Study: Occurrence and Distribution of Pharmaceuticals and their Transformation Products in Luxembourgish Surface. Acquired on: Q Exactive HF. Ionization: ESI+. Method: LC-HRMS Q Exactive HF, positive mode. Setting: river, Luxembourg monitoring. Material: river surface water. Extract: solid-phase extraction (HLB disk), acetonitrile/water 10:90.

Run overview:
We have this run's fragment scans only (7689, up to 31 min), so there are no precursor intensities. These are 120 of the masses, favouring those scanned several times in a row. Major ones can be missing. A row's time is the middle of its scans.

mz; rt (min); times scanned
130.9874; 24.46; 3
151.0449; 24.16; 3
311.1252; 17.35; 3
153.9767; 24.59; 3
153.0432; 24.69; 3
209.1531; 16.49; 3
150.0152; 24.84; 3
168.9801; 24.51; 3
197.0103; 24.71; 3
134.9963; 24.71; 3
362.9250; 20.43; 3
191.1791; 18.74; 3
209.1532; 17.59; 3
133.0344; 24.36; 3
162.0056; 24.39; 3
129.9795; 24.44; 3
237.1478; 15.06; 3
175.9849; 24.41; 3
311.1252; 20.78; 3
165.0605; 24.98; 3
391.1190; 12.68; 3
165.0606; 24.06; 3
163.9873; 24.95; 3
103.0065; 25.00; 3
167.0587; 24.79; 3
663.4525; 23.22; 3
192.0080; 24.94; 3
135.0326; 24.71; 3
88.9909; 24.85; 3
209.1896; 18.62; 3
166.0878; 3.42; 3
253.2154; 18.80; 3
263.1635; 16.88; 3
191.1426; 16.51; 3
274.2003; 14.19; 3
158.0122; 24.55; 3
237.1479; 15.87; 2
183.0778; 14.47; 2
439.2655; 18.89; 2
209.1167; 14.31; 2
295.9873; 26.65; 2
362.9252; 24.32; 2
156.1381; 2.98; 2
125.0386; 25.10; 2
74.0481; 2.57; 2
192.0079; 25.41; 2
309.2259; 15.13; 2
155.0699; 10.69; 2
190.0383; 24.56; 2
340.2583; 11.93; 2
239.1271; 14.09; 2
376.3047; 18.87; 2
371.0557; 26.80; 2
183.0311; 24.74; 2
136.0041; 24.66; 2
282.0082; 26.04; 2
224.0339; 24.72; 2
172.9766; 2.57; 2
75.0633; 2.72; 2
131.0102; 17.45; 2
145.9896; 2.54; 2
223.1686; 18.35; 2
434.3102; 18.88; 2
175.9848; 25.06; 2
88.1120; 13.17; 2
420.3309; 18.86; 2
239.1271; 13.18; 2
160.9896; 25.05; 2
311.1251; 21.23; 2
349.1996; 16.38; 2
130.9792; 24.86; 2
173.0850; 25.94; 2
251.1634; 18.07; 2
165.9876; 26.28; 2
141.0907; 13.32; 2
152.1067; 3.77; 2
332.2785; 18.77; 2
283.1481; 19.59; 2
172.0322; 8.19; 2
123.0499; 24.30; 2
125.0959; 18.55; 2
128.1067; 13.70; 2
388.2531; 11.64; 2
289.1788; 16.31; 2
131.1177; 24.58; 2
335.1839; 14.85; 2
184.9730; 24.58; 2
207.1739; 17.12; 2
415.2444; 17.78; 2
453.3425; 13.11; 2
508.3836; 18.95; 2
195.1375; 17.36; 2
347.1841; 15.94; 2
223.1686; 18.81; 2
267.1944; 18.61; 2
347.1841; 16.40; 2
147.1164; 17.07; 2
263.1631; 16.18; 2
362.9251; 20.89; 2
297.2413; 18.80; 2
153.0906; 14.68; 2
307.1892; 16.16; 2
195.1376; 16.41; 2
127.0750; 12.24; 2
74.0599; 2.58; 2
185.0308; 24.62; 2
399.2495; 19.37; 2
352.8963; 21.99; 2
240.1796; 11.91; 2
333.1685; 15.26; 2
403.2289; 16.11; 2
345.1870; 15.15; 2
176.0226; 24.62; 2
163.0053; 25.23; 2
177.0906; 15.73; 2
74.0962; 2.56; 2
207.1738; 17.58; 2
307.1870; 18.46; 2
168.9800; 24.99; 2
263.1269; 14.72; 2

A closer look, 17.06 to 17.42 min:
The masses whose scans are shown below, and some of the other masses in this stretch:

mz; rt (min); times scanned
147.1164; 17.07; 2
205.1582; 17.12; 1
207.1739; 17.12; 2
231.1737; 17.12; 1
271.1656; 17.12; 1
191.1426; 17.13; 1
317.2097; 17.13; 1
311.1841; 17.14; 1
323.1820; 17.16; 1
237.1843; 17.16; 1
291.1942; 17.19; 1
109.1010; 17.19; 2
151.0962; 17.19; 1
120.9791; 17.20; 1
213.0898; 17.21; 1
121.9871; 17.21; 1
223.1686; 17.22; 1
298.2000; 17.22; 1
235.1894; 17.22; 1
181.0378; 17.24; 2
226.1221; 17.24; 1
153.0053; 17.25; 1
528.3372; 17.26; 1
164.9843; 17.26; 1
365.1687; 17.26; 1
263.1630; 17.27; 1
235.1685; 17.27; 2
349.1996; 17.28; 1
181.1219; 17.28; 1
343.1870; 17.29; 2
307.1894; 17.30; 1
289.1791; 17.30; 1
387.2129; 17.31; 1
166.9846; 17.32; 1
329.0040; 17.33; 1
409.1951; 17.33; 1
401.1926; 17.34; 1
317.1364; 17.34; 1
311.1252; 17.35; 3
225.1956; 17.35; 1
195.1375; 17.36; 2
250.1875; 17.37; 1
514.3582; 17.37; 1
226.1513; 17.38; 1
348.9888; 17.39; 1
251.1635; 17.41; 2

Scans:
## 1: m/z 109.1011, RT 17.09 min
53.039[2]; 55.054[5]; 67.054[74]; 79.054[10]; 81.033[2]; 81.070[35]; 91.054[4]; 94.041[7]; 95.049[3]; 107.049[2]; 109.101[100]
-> The ion is C8H13+. Estimated probability 1.00.
Fragment ions:
- 55.054 C4H7+ loss of C4H6
- 67.054 C5H7+ loss of C3H6
- 79.054 C6H7+ loss of C2H6
- 81.070 C6H9+ loss of C2H4
- 109.101 C8H13+ precursor

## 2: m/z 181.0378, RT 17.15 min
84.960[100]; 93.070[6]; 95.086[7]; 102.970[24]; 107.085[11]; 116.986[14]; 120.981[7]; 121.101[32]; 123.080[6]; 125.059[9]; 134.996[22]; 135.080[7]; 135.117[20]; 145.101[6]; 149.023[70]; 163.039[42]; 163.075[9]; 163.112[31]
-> Probably not a sample metabolite as such: calcium adduct ion, CaC4H13O5+. Estimated probability 0.87.

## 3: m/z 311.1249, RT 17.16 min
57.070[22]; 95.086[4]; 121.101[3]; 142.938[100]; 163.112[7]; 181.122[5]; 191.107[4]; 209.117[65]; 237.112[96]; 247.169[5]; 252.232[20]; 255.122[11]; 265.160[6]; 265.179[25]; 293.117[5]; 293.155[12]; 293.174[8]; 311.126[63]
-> The ion is C17H20NaO4+. Another ion of the same compound would help confirm this. Estimated probability 0.93.
Fragment ions:
- 57.070 C4H9+
- 95.086 C7H11+
- 163.112 C11H15O+
- 181.122 C11H17O2+
- 191.107 C12H15O2+
- 209.117 C12H17O3+
- 237.112 C13H17O4+ loss of C4H3Na
- 311.126 C17H20NaO4+ precursor

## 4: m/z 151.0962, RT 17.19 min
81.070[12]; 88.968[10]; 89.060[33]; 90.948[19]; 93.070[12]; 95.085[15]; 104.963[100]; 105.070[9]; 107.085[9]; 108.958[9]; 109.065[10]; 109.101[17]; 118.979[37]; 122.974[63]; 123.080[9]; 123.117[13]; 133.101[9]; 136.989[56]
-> Ion C6H15O4+, likely [M+H]+ of C6H14O4; structure open. Some main peaks are unassigned, so the spectrum may be mixed.

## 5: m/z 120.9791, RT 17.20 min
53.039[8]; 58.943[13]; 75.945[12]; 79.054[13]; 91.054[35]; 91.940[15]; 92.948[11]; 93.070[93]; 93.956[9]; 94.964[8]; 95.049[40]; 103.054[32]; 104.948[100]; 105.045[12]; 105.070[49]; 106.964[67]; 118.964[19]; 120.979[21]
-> Probably not a sample metabolite as such: nickel adduct ion, NiC2H7O2+. Estimated probability 0.88.

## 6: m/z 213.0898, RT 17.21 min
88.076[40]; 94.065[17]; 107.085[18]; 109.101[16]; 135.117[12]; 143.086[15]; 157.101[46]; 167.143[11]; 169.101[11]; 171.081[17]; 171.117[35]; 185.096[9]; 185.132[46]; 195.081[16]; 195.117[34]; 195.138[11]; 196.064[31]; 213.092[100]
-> Precursor loses NH3 to 196.064, CO2 to 169.101. Low-mass fragments fit 169.101 C13H13+, 157.101 C12H13+, 143.086 C11H11+, 135.117 C10H15+, 109.101 C8H13+, 107.085 C8H11+, 94.065 C6H8N+, 88.076 C4H10NO+.

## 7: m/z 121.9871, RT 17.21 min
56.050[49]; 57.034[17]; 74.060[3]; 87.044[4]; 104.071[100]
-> Reads as inorganic or metal-containing ion. A better scan would help confirm this. Estimated probability 0.70.

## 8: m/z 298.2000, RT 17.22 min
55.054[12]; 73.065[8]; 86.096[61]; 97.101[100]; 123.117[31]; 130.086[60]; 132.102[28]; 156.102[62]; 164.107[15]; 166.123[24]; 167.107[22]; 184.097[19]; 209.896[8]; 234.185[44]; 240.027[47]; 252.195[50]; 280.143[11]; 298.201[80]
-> Tentative composition C16H28NO4+. Estimated probability 0.84. Likely class: Carboxylic acids and derivatives.
Fragment ions:
- 55.054 C4H7+
- 73.065 C4H9O+
- 86.096 C5H12N+
- 97.101 C7H13+
- 123.117 C9H15+
- 130.086 C6H12NO2+
- 132.102 C6H14NO2+
- 156.102 C8H14NO2+
- 164.107 C10H14NO+
- 166.123 C10H16NO+
- 167.107 C10H15O2+
- 184.097 C9H14NO3+
- 234.185 C15H24NO+ loss of CH2O2 + H2O
- 252.195 C15H26NO2+ loss of CH2O2
- 298.201 C16H28NO4+ precursor

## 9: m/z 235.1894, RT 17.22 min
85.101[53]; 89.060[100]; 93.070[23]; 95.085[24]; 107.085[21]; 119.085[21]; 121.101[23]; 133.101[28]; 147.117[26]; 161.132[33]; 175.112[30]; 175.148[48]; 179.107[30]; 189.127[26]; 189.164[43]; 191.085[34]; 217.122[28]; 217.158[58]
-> Ion C12H27O4+, likely [M+H]+ of C12H26O4; structure open.

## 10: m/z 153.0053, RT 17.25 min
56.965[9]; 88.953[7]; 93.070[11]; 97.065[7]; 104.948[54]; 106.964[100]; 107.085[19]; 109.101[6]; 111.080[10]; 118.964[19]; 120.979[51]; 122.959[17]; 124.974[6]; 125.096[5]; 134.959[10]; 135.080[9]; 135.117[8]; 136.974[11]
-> Reads as inorganic or metal-containing ion. A better scan would help confirm this. Estimated probability 0.78.

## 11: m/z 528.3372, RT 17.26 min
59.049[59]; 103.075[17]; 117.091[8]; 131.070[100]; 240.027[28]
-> Ion C24H50NO11+, likely [M+NH4]+ of C24H46O11; structure open. Estimated probability 0.87.
Fragment ions:
- 59.049 C3H7O+
- 103.075 C5H11O2+
- 117.091 C6H13O2+
- 131.070 C6H11O3+

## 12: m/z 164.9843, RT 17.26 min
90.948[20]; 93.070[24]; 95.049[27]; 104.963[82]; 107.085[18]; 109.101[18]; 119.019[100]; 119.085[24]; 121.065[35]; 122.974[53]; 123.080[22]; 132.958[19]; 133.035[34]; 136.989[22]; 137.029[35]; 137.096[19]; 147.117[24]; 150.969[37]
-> Precursor loses CO to 136.989, CH4O to 132.958, C2H2O to 122.974, C2H4O2 to 104.963.

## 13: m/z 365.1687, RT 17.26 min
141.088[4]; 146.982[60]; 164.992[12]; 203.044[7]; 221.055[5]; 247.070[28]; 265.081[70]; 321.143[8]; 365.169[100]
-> Likely bis(2-butoxyethyl) 2-hydroxyethyl phosphate, CCCCOCCOP(=O)(OCCO)OCCOCCCC (C14H31O7P, [M+Na]+). Estimated probability 0.74. Likely class: Organic phosphoric acids and derivatives.
Chance of each structure for C14H31O7P [M+Na]+:
- bis(2-butoxyethyl) 2-hydroxyethyl phosphate, CCCCOCCOP(=O)(OCCO)OCCOCCCC, p=0.74
- none of these, p=0.26
Fragment ions:
- 141.088 C6H14NaO2+
- 146.982 C2H5NaO4P+
- 164.992 C2H7NaO5P+
- 203.044 C6H13NaO4P+
- 221.055 C6H15NaO5P+
- 247.070 C8H17NaO5P+
- 265.081 C8H19NaO6P+
- 321.143 C12H27NaO6P+ loss of C2H4O
- 365.169 C14H31NaO7P+ precursor

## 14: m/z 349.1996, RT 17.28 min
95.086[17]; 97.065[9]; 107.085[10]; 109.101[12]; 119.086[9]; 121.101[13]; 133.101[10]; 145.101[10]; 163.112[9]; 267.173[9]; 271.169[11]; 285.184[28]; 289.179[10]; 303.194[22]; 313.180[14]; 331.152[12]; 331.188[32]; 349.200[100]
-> Ion C20H29O5+, likely [M+H]+ of C20H28O5; structure open. Estimated probability 0.78.
Fragment ions:
- 95.086 C7H11+
- 97.065 C6H9O+
- 107.085 C8H11+
- 109.101 C8H13+
- 119.086 C9H11+
- 121.101 C9H13+
- 133.101 C10H13+
- 145.101 C11H13+
- 163.112 C11H15O+
- 267.173 C19H23O+
- 271.169 C18H23O2+ loss of C2H6O3
- 285.184 C19H25O2+ loss of CH2O2 + H2O
- 289.179 C18H25O3+ loss of C2H4O2
- 303.194 C19H27O3+ loss of CH2O2
- 313.180 C20H25O3+ loss of 2 H2O
- 349.200 C20H29O5+ precursor

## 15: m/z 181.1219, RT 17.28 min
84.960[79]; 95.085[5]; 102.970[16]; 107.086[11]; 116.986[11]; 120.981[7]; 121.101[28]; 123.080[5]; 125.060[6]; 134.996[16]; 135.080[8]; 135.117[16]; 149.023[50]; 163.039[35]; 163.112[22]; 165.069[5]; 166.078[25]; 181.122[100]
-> Ion C11H17O2+, likely [M+H]+ of C11H16O2; structure open.

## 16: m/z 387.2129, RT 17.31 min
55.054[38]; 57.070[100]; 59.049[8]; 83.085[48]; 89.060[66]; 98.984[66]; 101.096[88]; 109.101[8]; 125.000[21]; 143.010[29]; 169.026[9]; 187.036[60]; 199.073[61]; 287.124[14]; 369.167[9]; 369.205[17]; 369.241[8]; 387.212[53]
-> Ion C16H36O8P+, likely [M+H]+ of C16H35O8P; structure open. Estimated probability 0.88. Likely class: Organic phosphoric acids and derivatives.
Chance of each structure for C16H35O8P [M+H]+:
- bis[2-(2-butoxyethoxy)ethyl] hydrogen phosphate, CCCCOCCOCCOP(=O)(O)OCCOCCOCCCC, p=0.11
- CCCCOCCOP(=O)(OCCOCCO)OCCOCCCC (in silico), p=0.07
- none of these, p=0.82
Fragment ions:
- 55.054 C4H7+
- 57.070 C4H9+
- 59.049 C3H7O+
- 83.085 C6H11+
- 89.060 C4H9O2+
- 98.984 H4O4P+
- 101.096 C6H13O+
- 109.101 C8H13+
- 125.000 C2H6O4P+
- 143.010 C2H8O5P+
- 169.026 C4H10O5P+
- 187.036 C4H12O6P+
- 199.073 C6H16O5P+
- 287.124 C10H24O7P+
- 387.212 C16H36O8P+ precursor

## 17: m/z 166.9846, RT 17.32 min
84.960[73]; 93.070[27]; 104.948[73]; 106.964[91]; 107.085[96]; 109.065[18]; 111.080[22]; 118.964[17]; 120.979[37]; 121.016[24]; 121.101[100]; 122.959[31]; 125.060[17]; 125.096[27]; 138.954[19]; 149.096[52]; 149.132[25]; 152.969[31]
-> Probably not a sample metabolite as such: nickel adduct ion, NiC3H9O4+. Estimated probability 0.69.

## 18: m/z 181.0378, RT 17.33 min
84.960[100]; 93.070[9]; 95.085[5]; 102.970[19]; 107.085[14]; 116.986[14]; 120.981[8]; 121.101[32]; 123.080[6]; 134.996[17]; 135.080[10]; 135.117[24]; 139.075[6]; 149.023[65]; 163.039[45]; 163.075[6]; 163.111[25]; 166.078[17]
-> Probably not a sample metabolite as such: calcium adduct ion, CaC4H13O5+. Estimated probability 0.87.

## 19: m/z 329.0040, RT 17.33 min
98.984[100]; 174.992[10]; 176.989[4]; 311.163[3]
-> Ion C10H14KN2O4S2+, likely [M+K]+ of C10H14N2O4S2; structure open. Estimated probability 0.99.
Fragment ions:
- 98.984 C2H4KO2+
- 176.989 C6H6KN2S+

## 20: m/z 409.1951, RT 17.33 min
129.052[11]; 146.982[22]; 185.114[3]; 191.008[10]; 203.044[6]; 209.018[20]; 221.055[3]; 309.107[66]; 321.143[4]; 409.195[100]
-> Appears at about the same time as scan 16, and the two masses fit one molecule, C16H35O8P, as [M+H]+ there and [M+Na]+ here. So this ion is probably C16H35NaO8P+.
Fragment ions:
- 129.052 C4H10NaO3+
- 146.982 C2H5NaO4P+
- 191.008 C4H9NaO5P+
- 203.044 C6H13NaO4P+
- 209.018 C4H11NaO6P+
- 221.055 C6H15NaO5P+
- 309.107 C10H23NaO7P+
- 321.143 C12H27NaO6P+ loss of C4H8O2
- 409.195 C16H35NaO8P+ precursor

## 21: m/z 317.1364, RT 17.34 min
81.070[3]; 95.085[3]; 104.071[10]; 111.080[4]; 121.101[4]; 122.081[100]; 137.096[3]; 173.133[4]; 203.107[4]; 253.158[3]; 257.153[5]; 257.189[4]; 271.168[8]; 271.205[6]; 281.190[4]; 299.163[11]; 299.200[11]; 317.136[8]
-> Tentative composition C18H21O5+. The call may need more than this one scan. Some main peaks are unassigned, so the spectrum may be mixed.

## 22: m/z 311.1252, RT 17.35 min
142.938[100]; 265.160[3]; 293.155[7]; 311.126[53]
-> The ion is C17H20NaO4+. Another ion of the same compound would help confirm this. Some main peaks are unassigned, so the spectrum may be mixed.

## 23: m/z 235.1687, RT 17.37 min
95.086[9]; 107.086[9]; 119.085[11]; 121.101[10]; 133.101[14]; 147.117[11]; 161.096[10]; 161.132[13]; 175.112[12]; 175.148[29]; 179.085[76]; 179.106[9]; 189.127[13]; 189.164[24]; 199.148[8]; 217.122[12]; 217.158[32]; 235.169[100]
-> The ion is C15H23O2+. Estimated probability 1.00.
Chance of each structure for C15H22O2 [M+H]+:
- Valerenic acid, CC(=CC1CCC(C)C2CCC(C)=C12)C(=O)O, p=0.44
- CC12CCC3C(=C1CC(=O)O2)CCCC3(C)C, p=0.05
- none of these, p=0.51
Fragment ions:
- 95.086 C7H11+
- 107.086 C8H11+
- 119.085 C9H11+
- 121.101 C9H13+
- 133.101 C10H13+
- 147.117 C11H15+ loss of C4H8O2
- 161.096 C11H13O+ loss of C4H10O
- 161.132 C12H17+ loss of C3H6O2
- 175.112 C12H15O+ loss of C3H8O
- 175.148 C13H19+ loss of C2H4O2
- 179.106 C11H15O2+ loss of C4H8
- 189.127 C13H17O+ loss of C2H6O
- 189.164 C14H21+ loss of CH2O2
- 199.148 C15H19+ loss of 2 H2O
- 217.158 C15H21O+ loss of H2O
- 235.169 C15H23O2+ precursor

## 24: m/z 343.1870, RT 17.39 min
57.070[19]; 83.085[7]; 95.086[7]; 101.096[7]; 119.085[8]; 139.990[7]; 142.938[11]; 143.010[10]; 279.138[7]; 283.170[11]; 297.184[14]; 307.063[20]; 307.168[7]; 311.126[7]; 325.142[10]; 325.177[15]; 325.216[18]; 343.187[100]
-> Elutes with scan 13, and the two masses fit one molecule, C14H31O7P, as [M+Na]+ there and [M+H]+ here. From this scan alone: Tentative composition C19H28NaO4+. Estimated probability 0.60.
Fragment ions:
- 57.070 C4H9+
- 83.085 C6H11+
- 95.086 C7H11+
- 101.096 C6H13O+
- 119.085 C9H11+
- 143.010 C7H4NaO2+
- 283.170 C19H23O2+
- 325.177 C19H26NaO3+ loss of H2O
- 343.187 C19H28NaO4+ precursor

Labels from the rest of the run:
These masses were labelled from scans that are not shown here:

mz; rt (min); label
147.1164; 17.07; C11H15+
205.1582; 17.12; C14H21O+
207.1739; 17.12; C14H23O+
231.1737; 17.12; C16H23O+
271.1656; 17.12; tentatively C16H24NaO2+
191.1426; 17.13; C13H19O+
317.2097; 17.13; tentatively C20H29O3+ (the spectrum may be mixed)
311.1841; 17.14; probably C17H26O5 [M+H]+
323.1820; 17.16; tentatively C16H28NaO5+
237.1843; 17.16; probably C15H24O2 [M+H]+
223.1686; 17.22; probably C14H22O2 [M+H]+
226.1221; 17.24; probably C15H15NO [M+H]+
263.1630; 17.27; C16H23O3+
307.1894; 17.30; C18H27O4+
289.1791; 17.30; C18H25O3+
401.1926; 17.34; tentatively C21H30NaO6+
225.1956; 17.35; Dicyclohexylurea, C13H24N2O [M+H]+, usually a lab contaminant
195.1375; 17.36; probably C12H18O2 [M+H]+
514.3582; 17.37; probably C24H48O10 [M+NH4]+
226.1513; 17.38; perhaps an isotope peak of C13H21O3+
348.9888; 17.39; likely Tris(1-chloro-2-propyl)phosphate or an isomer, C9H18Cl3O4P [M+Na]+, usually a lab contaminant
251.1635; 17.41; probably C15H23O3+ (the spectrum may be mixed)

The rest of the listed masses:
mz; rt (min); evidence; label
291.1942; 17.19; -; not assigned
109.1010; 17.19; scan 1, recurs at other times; C8H13+ (perhaps background, or a peak's tail)
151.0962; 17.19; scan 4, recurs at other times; probably C6H14O4 [M+H]+ (the spectrum may be mixed) (perhaps background, or a peak's tail)
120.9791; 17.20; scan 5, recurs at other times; probably a nickel adduct ion (perhaps background, or a peak's tail)
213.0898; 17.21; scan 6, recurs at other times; not assigned (perhaps background, or a peak's tail)
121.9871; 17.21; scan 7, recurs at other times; probably an inorganic or metal-containing ion (perhaps background, or a peak's tail)
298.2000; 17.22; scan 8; tentatively C16H28NO4+
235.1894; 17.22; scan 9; probably C12H26O4 [M+H]+
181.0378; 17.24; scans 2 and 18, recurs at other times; probably a calcium adduct ion (perhaps background, or a peak's tail)
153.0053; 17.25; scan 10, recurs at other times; probably an inorganic or metal-containing ion (perhaps background, or a peak's tail)
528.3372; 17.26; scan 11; probably C24H46O11 [M+NH4]+
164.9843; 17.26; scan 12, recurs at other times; not assigned (perhaps background, or a peak's tail)
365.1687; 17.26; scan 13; likely bis(2-butoxyethyl) 2-hydroxyethyl phosphate, C14H31O7P [M+Na]+, usually a lab contaminant
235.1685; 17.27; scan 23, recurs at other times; C15H23O2+ (perhaps background, or a peak's tail)
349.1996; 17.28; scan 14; probably C20H28O5 [M+H]+
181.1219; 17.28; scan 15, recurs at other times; probably C11H16O2 [M+H]+ (perhaps background, or a peak's tail)
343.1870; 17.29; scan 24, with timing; tentatively C19H28NaO4+, though it may just be [M+H]+ of the molecule that gives 365.1687 (likely bis(2-butoxyethyl) 2-hydroxyethyl phosphate), usually a lab contaminant
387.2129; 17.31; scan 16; probably C16H35O8P [M+H]+
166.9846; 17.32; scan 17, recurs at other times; probably a nickel adduct ion (perhaps background, or a peak's tail)
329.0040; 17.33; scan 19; probably C10H14N2O4S2 [M+K]+
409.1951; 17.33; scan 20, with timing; probably [M+Na]+ of the molecule that gives 387.2129 (C16H35O8P)
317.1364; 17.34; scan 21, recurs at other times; tentatively C18H21O5+ (the spectrum may be mixed) (perhaps background, or a peak's tail)
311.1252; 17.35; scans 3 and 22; probably C17H20NaO4+
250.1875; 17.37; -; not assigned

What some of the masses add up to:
- At 17.31 min, 2 masses probably come from one molecule, C16H35O8P: 387.2129 [M+H]+ and 409.1951 [M+Na]+.